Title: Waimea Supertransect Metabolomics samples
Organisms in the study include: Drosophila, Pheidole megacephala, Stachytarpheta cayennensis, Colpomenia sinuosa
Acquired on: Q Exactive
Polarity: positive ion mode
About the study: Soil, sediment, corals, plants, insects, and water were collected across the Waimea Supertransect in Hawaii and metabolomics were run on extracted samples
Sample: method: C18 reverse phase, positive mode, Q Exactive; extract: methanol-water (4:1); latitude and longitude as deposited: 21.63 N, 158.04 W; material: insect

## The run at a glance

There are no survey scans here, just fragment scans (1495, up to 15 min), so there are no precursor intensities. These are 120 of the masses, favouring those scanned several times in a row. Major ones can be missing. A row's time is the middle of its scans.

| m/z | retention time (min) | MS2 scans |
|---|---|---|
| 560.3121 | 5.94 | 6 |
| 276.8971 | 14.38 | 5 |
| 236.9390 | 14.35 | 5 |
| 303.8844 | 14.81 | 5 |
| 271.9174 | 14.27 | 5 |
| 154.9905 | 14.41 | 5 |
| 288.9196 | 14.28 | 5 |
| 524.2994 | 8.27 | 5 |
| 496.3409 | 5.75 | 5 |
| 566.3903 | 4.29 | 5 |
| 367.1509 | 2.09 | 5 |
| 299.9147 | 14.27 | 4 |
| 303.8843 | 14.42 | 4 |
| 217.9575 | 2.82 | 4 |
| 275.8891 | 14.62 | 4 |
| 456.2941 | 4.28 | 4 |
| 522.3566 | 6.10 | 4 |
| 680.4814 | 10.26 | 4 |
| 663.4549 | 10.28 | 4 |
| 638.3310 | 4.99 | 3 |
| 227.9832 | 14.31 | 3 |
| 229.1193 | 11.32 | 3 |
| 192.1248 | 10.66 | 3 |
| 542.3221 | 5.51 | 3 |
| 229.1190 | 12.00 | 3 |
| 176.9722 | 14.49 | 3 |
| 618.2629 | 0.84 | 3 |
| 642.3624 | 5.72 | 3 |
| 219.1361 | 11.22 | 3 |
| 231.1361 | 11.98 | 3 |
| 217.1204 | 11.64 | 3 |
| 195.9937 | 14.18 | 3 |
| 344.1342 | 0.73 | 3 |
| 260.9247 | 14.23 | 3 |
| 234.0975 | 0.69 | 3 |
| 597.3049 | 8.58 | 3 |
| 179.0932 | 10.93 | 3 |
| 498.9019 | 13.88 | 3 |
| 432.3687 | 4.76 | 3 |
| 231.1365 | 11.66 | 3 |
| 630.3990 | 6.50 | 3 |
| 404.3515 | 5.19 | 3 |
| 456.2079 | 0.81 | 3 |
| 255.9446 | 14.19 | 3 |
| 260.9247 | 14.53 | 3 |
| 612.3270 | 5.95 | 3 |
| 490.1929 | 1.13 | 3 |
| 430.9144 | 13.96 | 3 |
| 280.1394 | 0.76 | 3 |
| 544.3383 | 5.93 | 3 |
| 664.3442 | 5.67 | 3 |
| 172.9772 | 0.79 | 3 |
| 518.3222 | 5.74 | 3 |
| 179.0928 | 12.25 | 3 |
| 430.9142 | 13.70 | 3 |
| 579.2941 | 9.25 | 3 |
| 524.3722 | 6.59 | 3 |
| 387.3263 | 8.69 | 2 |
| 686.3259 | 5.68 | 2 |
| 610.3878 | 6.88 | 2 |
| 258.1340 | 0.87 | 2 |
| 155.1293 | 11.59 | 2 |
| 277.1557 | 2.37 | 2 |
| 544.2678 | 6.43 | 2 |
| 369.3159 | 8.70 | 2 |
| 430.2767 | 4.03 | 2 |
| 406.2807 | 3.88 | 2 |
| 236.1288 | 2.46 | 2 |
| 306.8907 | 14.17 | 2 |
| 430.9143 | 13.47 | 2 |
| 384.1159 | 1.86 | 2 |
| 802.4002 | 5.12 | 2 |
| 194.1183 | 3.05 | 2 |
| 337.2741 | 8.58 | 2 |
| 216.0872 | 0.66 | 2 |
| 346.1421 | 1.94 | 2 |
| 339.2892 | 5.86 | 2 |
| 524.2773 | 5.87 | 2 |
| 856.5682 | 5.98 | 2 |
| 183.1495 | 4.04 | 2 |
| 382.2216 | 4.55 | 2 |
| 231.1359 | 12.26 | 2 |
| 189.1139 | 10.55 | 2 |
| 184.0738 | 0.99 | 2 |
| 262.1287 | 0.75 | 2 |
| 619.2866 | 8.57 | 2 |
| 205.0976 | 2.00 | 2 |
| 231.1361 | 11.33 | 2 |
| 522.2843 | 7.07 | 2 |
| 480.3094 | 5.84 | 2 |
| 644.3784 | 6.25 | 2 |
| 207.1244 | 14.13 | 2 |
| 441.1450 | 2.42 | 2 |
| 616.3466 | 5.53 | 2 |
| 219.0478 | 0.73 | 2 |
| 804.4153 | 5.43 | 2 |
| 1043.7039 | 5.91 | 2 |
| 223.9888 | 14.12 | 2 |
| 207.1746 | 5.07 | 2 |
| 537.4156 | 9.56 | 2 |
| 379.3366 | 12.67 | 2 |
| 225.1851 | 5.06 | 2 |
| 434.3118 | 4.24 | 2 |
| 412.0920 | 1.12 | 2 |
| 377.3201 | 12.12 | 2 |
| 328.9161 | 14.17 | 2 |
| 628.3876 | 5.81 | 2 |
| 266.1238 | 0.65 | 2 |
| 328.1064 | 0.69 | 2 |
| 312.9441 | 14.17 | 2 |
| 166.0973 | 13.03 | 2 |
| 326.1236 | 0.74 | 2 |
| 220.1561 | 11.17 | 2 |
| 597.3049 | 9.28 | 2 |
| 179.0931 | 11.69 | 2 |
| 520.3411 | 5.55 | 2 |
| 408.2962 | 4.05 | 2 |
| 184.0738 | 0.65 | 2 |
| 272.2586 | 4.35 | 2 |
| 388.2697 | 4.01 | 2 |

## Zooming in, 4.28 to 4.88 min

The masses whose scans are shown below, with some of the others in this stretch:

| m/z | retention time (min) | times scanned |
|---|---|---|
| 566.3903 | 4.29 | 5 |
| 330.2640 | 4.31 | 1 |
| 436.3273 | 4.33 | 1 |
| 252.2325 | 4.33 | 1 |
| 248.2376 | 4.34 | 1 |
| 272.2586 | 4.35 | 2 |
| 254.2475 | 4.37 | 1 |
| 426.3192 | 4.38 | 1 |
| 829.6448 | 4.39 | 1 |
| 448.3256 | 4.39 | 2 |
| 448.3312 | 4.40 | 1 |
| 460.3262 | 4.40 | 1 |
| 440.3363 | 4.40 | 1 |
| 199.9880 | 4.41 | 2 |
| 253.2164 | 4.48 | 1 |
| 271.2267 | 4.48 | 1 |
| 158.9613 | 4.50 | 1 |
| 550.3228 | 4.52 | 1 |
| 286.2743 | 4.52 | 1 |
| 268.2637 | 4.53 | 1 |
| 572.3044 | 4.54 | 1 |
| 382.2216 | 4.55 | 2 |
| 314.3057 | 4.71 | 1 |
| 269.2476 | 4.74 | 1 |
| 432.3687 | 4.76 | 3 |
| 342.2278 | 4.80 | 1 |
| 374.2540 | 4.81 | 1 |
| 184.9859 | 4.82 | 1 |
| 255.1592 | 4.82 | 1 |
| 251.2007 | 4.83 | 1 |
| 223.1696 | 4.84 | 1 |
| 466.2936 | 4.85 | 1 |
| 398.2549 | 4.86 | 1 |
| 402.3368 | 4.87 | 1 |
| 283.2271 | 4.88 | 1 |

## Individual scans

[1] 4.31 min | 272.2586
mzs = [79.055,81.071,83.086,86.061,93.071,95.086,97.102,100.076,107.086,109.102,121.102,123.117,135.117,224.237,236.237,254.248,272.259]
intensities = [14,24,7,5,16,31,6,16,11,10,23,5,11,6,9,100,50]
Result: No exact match. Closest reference: SPB 17:1;O2 ([M+H]+ 286.2741), shifted by -14.0157 (-CH2). That gives C16H33NO2 ([M+H]+). The scaffold is a hypothesis.
Fragment ions: 79.055 C6H7+; 81.071 C6H9+; 83.086 C6H11+ (C10H23NO2 lost); 86.061 C4H8NO+ (C12H26O lost); 93.071 C7H9+; 95.086 C7H11+; 97.102 C7H13+ (C9H21NO2 lost); 100.076 C5H10NO+ (C11H24O lost); 107.086 C8H11+; 109.102 C8H13+; 121.102 C9H13+; 123.117 C9H15+; 135.117 C10H15+; 224.237 C15H30N+ (CH4O2 lost); 254.248 C16H32NO+ (H2O lost); 272.259 C16H34NO2+ (precursor)

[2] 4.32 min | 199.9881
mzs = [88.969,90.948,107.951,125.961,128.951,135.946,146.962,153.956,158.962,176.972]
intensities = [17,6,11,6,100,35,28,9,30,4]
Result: Reads as inorganic or metal-containing ion.

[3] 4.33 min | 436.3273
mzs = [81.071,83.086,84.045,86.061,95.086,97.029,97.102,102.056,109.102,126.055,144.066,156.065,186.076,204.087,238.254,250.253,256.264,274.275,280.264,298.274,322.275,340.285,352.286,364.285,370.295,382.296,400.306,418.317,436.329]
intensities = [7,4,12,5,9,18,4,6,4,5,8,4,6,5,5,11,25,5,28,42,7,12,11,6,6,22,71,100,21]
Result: C22H46NO7+; most likely C22H45NO7 as [M+H]+. No structure assigned.
Fragment ions: 81.071 C6H9+; 83.086 C6H11+; 84.045 C4H6NO+; 86.061 C4H8NO+; 95.086 C7H11+; 97.029 C5H5O2+; 97.102 C7H13+; 102.056 C4H8NO2+; 109.102 C8H13+; 126.055 C6H8NO2+; 144.066 C6H10NO3+; 156.065 C7H10NO3+; 186.076 C8H12NO4+; 204.087 C8H14NO5+; 238.254 C16H32N+ (C6H14O7 lost); 256.264 C16H34NO+ (C6H12O6 lost); 274.275 C16H36NO2+ (C6H10O5 lost); 298.274 C18H36NO2+ (C4H10O5 lost); 322.275 C20H36NO2+; 352.286 C21H38NO3+; 364.285 C22H38NO3+; 382.296 C22H40NO4+ (3 H2O lost); 400.306 C22H42NO5+ (2 H2O lost); 418.317 C22H44NO6+ (H2O lost); 436.329 C22H46NO7+ (precursor)

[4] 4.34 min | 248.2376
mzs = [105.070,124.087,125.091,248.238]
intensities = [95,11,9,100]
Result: Composition C17H30N+; not identified further. Class: Benzene and substituted derivatives.
Fragment ions: 105.070 C8H9+ (C9H21N lost); 248.238 C17H30N+ (precursor)

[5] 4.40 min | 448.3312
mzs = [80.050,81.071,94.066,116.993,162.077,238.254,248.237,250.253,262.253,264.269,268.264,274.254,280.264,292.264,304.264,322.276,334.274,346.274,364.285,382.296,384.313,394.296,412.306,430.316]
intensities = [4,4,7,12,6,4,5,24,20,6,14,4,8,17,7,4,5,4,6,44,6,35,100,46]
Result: Fragments with one fitting formula: 162.077 C6H12NO4+, 94.066 C6H8N+.

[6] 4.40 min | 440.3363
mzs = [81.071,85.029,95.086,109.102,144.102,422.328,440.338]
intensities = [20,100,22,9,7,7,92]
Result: Fragments are those of a acylcarnitine. Mass fits CAR 18:2;O, C25H45NO5, as [M+H]+.
Fragment ions: 81.071 C6H9+; 85.029 C4H5O2+; 95.086 C7H11+; 109.102 C8H13+; 144.102 C7H14NO2+; 422.328 C25H44NO4+ (H2O lost); 440.338 C25H46NO5+ (precursor)

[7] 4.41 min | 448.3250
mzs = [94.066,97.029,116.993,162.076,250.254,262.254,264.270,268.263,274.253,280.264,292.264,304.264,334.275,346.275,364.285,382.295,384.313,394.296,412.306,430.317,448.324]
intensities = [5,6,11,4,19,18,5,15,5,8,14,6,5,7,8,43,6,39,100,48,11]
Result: Mass differences fit 2 H2O to 412.306, 3 H2O to 394.296, C6H12O6 to 268.263. Fragments with one fitting formula: 97.029 C5H5O2+.

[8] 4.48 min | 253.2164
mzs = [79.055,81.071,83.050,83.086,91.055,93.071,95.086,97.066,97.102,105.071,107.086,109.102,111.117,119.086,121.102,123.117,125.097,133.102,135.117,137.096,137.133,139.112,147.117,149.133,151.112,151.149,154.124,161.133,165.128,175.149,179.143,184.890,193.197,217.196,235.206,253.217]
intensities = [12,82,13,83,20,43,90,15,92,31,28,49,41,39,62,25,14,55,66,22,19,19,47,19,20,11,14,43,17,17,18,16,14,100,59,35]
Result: Composition C16H29O2+; not identified further. Class: Fatty Acyls.
Fragment ions: 79.055 C6H7+ (C10H22O2 lost); 81.071 C6H9+ (C10H20O2 lost); 83.050 C5H7O+ (C11H22O lost); 83.086 C6H11+ (C10H18O2 lost); 91.055 C7H7+; 93.071 C7H9+ (C9H20O2 lost); 95.086 C7H11+ (C9H18O2 lost); 97.066 C6H9O+ (C10H20O lost); 97.102 C7H13+ (C9H16O2 lost); 105.071 C8H9+; 107.086 C8H11+ (C8H18O2 lost); 109.102 C8H13+ (C8H16O2 lost); 111.117 C8H15+ (C8H14O2 lost); 119.086 C9H11+; 121.102 C9H13+ (C7H16O2 lost); 123.117 C9H15+ (C7H14O2 lost); 125.097 C8H13O+ (C8H16O lost); 133.102 C10H13+; 135.117 C10H15+ (C6H14O2 lost); 137.096 C9H13O+ (C7H16O lost); 137.133 C10H17+ (C6H12O2 lost); 139.112 C9H15O+ (C7H14O lost); 149.133 C11H17+ (C5H12O2 lost); 151.112 C10H15O+ (C6H14O lost); 151.149 C11H19+ (C5H10O2 lost); 165.128 C11H17O+ (C5H12O lost); 175.149 C13H19+; 179.143 C12H19O+ (C4H10O lost); 193.197 C14H25+ (C2H4O2 lost); 217.196 C16H25+ (2 H2O lost); 235.206 C16H27O+ (H2O lost); 253.217 C16H29O2+ (precursor)

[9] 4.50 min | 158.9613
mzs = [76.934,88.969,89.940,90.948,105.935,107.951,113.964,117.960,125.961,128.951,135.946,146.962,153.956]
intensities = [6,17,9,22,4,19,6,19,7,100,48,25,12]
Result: Reads as salt cluster ion.

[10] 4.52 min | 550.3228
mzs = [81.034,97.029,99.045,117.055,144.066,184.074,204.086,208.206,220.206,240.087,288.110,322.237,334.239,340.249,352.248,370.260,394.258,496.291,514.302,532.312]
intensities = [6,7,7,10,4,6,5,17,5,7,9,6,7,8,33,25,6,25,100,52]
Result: Tentative composition C26H48NO11+.
Fragment ions: 81.034 C5H5O+; 97.029 C5H5O2+; 99.045 C5H7O2+; 117.055 C5H9O3+; 144.066 C6H10NO3+; 208.206 C14H26N+; 220.206 C15H26N+; 240.087 C11H14NO5+; 288.110 C12H18NO7+; 340.249 C19H34NO4+; 352.248 C20H34NO4+ (C6H14O7 lost); 370.260 C20H36NO5+ (C6H12O6 lost); 496.291 C26H42NO8+ (3 H2O lost); 514.302 C26H44NO9+ (2 H2O lost); 532.312 C26H46NO10+ (H2O lost)

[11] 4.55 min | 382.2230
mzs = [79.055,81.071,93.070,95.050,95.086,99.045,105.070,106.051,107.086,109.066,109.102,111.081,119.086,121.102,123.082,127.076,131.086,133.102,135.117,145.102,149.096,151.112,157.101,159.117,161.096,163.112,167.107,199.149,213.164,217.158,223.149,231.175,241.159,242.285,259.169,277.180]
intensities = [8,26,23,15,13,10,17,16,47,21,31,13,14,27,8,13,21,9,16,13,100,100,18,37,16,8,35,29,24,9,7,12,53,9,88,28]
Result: Composition C20H32NO6+; not identified further.
Fragment ions: 79.055 C6H7+; 81.071 C6H9+; 93.070 C7H9+; 95.050 C6H7O+; 95.086 C7H11+; 99.045 C5H7O2+; 105.070 C8H9+; 106.051 C3H8NO3+; 107.086 C8H11+; 109.066 C7H9O+; 109.102 C8H13+; 111.081 C7H11O+; 119.086 C9H11+; 121.102 C9H13+; 123.082 C8H11O+; 127.076 C7H11O2+; 131.086 C10H11+; 133.102 C10H13+; 135.117 C10H15+; 145.102 C11H13+; 149.096 C10H13O+; 151.112 C10H15O+; 157.101 C12H13+; 159.117 C12H15+; 161.096 C11H13O+; 163.112 C11H15O+; 167.107 C10H15O2+; 199.149 C15H19+ (C5H13NO6 lost); 213.164 C16H21+ (C4H11NO6 lost); 223.149 C17H19+; 231.175 C16H23O+ (C4H9NO5 lost); 259.169 C17H23O2+ (C3H9NO4 lost)

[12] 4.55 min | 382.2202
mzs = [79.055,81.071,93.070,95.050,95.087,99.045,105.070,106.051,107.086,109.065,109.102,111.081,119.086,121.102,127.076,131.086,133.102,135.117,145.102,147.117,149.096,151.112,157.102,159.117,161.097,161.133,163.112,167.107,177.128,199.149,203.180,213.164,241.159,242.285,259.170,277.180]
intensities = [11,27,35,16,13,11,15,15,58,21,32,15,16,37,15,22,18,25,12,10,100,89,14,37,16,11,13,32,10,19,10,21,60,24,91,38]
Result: Fragments with one fitting formula: 163.112 C11H15O+, 161.133 C12H17+, 159.117 C12H15+, 157.102 C12H13+, 147.117 C11H15+, 145.102 C11H13+, 135.117 C10H15+, 133.102 C10H13+, 131.086 C10H11+, 127.076 C7H11O2+, 121.102 C9H13+, 119.086 C9H11+, 111.081 C7H11O+, 109.102 C8H13+, 109.065 C7H9O+, 107.086 C8H11+, 106.051 C3H8NO3+, 105.070 C8H9+, 99.045 C5H7O2+, 95.087 C7H11+, 95.050 C6H7O+, 93.070 C7H9+, 81.071 C6H9+, 79.055 C6H7+.

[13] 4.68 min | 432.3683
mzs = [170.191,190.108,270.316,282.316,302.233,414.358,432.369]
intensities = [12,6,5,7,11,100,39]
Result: C24H50NO5+; most likely C24H49NO5 as [M+H]+. No structure assigned.
Fragment ions: 170.191 C11H24N+; 190.108 C8H16NO4+; 270.316 C18H40N+ (C6H10O5 lost); 282.316 C19H40N+ (C5H10O5 lost); 302.233 C16H32NO4+ (C8H18O lost); 414.358 C24H48NO4+ (H2O lost); 432.369 C24H50NO5+ (precursor)

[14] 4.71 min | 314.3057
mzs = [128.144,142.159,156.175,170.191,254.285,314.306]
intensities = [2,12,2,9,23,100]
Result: Composition C19H40NO2+; not identified further.
Fragment ions: 128.144 C8H18N+ (C11H22O2 lost); 142.159 C9H20N+ (C10H20O2 lost); 156.175 C10H22N+ (C9H18O2 lost); 170.191 C11H24N+ (C8H16O2 lost); 254.285 C17H36N+ (C2H4O2 lost); 314.306 C19H40NO2+ (precursor)

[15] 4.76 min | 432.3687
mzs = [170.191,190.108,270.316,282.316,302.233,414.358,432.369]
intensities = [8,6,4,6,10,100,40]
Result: C24H50NO5+; most likely C24H49NO5 as [M+H]+. No structure assigned. Class: Organooxygen compounds.
Fragment ions: 170.191 C11H24N+; 190.108 C8H16NO4+; 270.316 C18H40N+ (C6H10O5 lost); 282.316 C19H40N+ (C5H10O5 lost); 302.233 C16H32NO4+ (C8H18O lost); 414.358 C24H48NO4+ (H2O lost); 432.369 C24H50NO5+ (precursor)

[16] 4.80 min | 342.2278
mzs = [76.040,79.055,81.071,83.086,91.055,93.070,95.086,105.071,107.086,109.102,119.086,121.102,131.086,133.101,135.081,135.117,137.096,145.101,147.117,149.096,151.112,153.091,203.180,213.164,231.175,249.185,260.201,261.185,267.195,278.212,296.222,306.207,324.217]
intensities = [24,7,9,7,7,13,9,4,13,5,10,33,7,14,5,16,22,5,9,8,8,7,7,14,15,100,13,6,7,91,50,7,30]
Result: C18H32NO5+; most likely C18H31NO5 as [M+H]+. No structure assigned.
Fragment ions: 76.040 C2H6NO2+; 79.055 C6H7+; 81.071 C6H9+; 83.086 C6H11+; 91.055 C7H7+; 93.070 C7H9+; 95.086 C7H11+; 105.071 C8H9+; 107.086 C8H11+; 109.102 C8H13+; 119.086 C9H11+; 121.102 C9H13+; 131.086 C10H11+; 133.101 C10H13+; 135.081 C9H11O+; 135.117 C10H15+; 137.096 C9H13O+; 145.101 C11H13+; 147.117 C11H15+ (C7H17NO5 lost); 149.096 C10H13O+ (C8H19NO4 lost); 151.112 C10H15O+ (C8H17NO4 lost); 153.091 C9H13O2+ (C9H19NO3 lost); 203.180 C15H23+ (C3H9NO5 lost); 213.164 C16H21+; 231.175 C16H23O+; 249.185 C16H25O2+ (C2H7NO3 lost); 278.212 C17H28NO2+ (CH2O2 + H2O lost); 296.222 C17H30NO3+ (CH2O2 lost); 306.207 C18H28NO3+ (2 H2O lost); 324.217 C18H30NO4+ (H2O lost)

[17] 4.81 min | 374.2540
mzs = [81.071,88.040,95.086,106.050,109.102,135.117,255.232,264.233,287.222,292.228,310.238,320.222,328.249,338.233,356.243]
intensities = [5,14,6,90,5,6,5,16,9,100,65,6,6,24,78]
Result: C19H36NO6+; most likely C19H35NO6 as [M+H]+. No structure assigned.
Ranked candidates for C19H35NO6 [M+H]+: O=C(O)CCCCCCCCCCCCCCC(=O)NC(CO)C(=O)O (in silico) (0.20); none of these (0.80)
Fragment ions: 81.071 C6H9+; 88.040 C3H6NO2+; 95.086 C7H11+; 106.050 C3H8NO3+; 109.102 C8H13+; 135.117 C10H15+; 264.233 C17H30NO+ (C2H6O5 lost); 287.222 C16H31O4+ (C3H5NO2 lost); 292.228 C18H30NO2+; 310.238 C18H32NO3+ (CH2O2 + H2O lost); 328.249 C18H34NO4+ (CH2O2 lost); 338.233 C19H32NO4+ (2 H2O lost)

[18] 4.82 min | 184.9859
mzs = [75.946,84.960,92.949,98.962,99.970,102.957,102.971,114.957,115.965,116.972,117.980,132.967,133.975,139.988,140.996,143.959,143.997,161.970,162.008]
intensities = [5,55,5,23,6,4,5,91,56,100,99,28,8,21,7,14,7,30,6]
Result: Reads as inorganic or metal-containing ion.

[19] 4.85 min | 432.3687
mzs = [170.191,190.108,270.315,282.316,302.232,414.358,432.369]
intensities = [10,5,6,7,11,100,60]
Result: C24H50NO5+; most likely C24H49NO5 as [M+H]+. No structure assigned.
Fragment ions: 170.191 C11H24N+; 190.108 C8H16NO4+; 282.316 C19H40N+ (C5H10O5 lost); 414.358 C24H48NO4+ (H2O lost); 432.369 C24H50NO5+ (precursor)

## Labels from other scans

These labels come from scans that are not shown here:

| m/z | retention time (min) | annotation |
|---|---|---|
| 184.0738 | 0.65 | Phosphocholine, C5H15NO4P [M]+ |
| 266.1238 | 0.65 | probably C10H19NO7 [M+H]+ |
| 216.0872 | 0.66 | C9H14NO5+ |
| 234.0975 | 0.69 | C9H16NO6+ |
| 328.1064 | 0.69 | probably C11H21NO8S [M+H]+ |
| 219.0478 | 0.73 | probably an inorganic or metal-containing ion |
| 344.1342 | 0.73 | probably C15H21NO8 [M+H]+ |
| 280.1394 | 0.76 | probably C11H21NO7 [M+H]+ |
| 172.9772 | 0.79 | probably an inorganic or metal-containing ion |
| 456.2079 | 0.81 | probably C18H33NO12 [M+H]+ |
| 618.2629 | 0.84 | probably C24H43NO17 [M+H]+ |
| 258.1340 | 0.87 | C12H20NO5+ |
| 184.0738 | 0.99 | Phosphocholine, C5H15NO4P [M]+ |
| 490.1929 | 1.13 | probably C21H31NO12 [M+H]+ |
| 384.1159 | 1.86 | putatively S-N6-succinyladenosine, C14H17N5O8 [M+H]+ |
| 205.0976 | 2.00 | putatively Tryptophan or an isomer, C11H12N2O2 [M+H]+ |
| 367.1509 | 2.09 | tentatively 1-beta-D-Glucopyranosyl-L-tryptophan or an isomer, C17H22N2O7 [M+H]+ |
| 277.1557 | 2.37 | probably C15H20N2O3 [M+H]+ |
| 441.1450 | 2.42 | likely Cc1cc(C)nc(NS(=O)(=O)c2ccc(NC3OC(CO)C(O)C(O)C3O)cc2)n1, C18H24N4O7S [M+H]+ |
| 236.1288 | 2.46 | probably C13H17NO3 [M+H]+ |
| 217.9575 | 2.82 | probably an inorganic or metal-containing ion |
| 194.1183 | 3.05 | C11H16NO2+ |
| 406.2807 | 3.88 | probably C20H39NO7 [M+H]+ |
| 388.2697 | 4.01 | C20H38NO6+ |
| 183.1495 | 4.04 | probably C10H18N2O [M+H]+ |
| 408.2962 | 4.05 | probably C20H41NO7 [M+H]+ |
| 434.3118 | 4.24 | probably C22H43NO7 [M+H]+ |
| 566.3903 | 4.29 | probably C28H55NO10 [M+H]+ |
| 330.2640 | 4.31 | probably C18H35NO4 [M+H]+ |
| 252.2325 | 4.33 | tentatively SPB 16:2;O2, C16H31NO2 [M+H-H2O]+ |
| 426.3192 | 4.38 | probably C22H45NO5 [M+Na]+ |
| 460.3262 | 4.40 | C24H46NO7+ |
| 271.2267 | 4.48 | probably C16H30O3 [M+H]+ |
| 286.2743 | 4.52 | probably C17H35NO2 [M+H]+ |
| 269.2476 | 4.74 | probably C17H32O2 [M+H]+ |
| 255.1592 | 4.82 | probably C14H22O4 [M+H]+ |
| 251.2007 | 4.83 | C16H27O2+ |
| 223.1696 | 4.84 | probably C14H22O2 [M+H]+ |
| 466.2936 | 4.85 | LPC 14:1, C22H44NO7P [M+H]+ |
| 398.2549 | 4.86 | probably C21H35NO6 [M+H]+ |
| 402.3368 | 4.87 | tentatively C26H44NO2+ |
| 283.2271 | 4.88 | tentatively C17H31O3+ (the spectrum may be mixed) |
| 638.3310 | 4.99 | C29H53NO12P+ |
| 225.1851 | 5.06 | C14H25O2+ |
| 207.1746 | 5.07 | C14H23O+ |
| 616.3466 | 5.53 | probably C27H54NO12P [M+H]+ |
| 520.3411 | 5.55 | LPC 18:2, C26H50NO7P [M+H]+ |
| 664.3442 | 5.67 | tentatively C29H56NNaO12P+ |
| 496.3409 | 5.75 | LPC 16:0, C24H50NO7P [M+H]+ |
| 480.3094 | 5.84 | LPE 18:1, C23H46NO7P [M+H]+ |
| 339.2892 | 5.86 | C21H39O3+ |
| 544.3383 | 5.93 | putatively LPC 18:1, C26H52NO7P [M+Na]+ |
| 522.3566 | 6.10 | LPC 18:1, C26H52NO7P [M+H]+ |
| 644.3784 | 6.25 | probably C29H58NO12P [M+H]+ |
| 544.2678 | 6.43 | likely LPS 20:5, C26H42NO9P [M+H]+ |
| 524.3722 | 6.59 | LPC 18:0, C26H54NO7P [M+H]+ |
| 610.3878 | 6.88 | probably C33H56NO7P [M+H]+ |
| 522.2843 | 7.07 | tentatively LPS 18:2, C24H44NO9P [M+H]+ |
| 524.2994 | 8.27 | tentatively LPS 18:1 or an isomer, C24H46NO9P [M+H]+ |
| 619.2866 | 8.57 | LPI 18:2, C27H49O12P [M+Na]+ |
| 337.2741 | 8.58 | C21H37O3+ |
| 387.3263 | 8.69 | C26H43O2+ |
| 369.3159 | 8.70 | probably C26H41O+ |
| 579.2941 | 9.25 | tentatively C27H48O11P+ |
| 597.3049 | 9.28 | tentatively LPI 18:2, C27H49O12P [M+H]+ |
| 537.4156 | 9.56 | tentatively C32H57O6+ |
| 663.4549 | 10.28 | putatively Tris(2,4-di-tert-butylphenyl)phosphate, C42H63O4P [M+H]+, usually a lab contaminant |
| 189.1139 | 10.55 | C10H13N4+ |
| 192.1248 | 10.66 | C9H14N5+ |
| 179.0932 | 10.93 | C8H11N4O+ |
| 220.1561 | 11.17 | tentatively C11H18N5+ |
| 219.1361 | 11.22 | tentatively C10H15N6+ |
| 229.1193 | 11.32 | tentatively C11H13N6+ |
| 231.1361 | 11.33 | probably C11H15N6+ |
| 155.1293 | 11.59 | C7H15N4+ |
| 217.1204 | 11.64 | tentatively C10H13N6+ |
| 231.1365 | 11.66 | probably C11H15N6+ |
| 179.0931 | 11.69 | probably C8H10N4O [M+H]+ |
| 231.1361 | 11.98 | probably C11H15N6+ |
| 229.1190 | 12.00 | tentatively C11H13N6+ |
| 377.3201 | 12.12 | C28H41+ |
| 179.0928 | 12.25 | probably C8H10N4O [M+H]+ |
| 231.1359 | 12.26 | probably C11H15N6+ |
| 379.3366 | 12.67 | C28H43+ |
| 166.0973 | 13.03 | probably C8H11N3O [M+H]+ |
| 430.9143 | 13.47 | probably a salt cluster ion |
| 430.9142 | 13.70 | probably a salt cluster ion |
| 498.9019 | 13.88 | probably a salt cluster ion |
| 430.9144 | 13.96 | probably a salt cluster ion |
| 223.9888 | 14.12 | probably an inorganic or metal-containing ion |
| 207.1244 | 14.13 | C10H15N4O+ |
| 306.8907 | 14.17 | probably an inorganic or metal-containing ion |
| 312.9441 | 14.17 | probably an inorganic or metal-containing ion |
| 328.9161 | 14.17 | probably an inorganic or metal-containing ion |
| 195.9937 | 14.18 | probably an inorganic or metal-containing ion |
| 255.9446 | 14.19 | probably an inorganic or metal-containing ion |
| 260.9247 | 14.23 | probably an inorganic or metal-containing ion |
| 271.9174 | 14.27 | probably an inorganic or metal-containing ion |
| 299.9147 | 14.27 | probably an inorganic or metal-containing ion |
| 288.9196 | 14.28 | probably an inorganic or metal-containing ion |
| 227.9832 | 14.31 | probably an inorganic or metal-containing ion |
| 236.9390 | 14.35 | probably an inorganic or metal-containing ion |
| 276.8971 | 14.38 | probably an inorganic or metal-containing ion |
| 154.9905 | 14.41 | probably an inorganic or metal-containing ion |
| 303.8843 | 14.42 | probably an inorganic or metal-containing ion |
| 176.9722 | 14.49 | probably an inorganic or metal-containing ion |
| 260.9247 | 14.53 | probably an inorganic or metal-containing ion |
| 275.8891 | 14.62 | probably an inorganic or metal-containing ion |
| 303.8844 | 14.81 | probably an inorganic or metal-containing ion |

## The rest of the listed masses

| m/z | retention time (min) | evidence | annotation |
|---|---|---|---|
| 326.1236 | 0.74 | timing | probably [M+H-H2O]+ of the molecule that gives 344.1342 (C15H21NO8) |
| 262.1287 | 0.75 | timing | probably [M+H-H2O]+ of the molecule that gives 280.1394 (C11H21NO7) |
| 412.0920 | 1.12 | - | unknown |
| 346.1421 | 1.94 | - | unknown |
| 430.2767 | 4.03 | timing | probably [M+Na]+ of the molecule that gives 408.2962 (C20H41NO7) |
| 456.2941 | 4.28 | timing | probably [M+Na]+ of the molecule that gives 434.3118 (C22H43NO7) |
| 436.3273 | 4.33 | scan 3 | probably C22H45NO7 [M+H]+ |
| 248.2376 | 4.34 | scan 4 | C17H30N+ |
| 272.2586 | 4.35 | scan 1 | probably C16H33NO2 [M+H]+ |
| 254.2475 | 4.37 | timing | probably [M+H-H2O]+ of the molecule that gives 272.2586 (C16H33NO2) |
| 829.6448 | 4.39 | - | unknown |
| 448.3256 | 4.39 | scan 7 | unknown |
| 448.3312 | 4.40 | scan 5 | unknown |
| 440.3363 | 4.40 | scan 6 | CAR 18:2;O, C25H45NO5 [M+H]+ |
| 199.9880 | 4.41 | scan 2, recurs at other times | probably an inorganic or metal-containing ion (perhaps background, or a peak's tail) |
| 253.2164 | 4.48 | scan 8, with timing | probably [M+H-H2O]+ of the molecule that gives 271.2267 (C16H30O3) |
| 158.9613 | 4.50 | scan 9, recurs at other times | probably a salt cluster ion (perhaps background, or a peak's tail) |
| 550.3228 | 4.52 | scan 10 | tentatively C26H48NO11+ |
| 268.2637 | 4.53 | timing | probably [M+H-H2O]+ of the molecule that gives 286.2743 (C17H35NO2) |
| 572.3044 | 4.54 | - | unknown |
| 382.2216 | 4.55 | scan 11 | C20H32NO6+ |
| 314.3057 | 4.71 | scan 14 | C19H40NO2+ |
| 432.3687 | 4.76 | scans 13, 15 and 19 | probably C24H49NO5 [M+H]+ |
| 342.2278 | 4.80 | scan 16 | probably C18H31NO5 [M+H]+ |
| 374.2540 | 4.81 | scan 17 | probably C19H35NO6 [M+H]+ |
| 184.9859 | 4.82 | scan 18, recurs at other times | probably an inorganic or metal-containing ion (perhaps background, or a peak's tail) |
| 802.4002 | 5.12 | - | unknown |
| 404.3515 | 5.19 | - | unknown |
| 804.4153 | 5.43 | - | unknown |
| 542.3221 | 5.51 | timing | probably [M+Na]+ of the molecule that gives 520.3411 (LPC 18:2) |
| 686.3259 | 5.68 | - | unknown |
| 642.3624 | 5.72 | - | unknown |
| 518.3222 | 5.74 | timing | probably [M+Na]+ of the molecule that gives 496.3409 (LPC 16:0) |
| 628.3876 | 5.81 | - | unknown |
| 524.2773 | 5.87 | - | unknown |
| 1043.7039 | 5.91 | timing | probably [2M+H]+ of the molecule that gives 544.3383 (putatively LPC 18:1) |
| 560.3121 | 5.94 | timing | probably [M+K]+ of the molecule that gives 544.3383 (putatively LPC 18:1) |
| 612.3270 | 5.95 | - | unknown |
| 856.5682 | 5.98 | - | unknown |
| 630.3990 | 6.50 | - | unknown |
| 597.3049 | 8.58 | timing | probably [M+H]+ of the molecule that gives 619.2866 (LPI 18:2) |
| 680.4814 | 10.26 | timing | probably [M+NH4]+ of the molecule that gives 663.4549 (putatively Tris(2,4-di-tert-butylphenyl)phosphate), usually a lab contaminant |

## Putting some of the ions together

- At 0.73 min, 2 masses probably come from one molecule, C15H21NO8: 344.1342 [M+H]+ and 326.1236 [M+H-H2O]+.
- At 0.76 min, 2 masses probably come from one molecule, C11H21NO7: 280.1394 [M+H]+ and 262.1287 [M+H-H2O]+.
- At 4.05 min, 2 masses probably come from one molecule, C20H41NO7: 408.2962 [M+H]+ and 430.2767 [M+Na]+.
- At 4.24 min, 2 masses probably come from one molecule, C22H43NO7: 434.3118 [M+H]+ and 456.2941 [M+Na]+.
- At 4.35 min, 2 masses probably come from one molecule, C16H33NO2: 272.2586 [M+H]+ and 254.2475 [M+H-H2O]+.
- At 4.48 min, 2 masses probably come from one molecule, C16H30O3: 271.2267 [M+H]+ and 253.2164 [M+H-H2O]+.
- At 4.52 min, 2 masses probably come from one molecule, C17H35NO2: 286.2743 [M+H]+ and 268.2637 [M+H-H2O]+.
- At 5.55 min, 2 masses probably come from one molecule, LPC 18:2 (C26H50NO7P): 520.3411 [M+H]+ and 542.3221 [M+Na]+.
- At 5.75 min, 2 masses probably come from one molecule, LPC 16:0 (C24H50NO7P): 496.3409 [M+H]+ and 518.3222 [M+Na]+.
- At 5.93 min, 3 masses probably come from one molecule, putatively LPC 18:1 (C26H52NO7P): 544.3383 [M+Na]+, 560.3121 [M+K]+ and 1043.7039 [2M+H]+.
- At 8.57 min, 2 masses probably come from one molecule, LPI 18:2 (C27H49O12P): 619.2866 [M+Na]+ and 597.3049 [M+H]+.
- At 10.28 min, 2 masses probably come from one molecule, putatively Tris(2,4-di-tert-butylphenyl)phosphate (C42H63O4P), usually a lab contaminant: 663.4549 [M+H]+ and 680.4814 [M+NH4]+.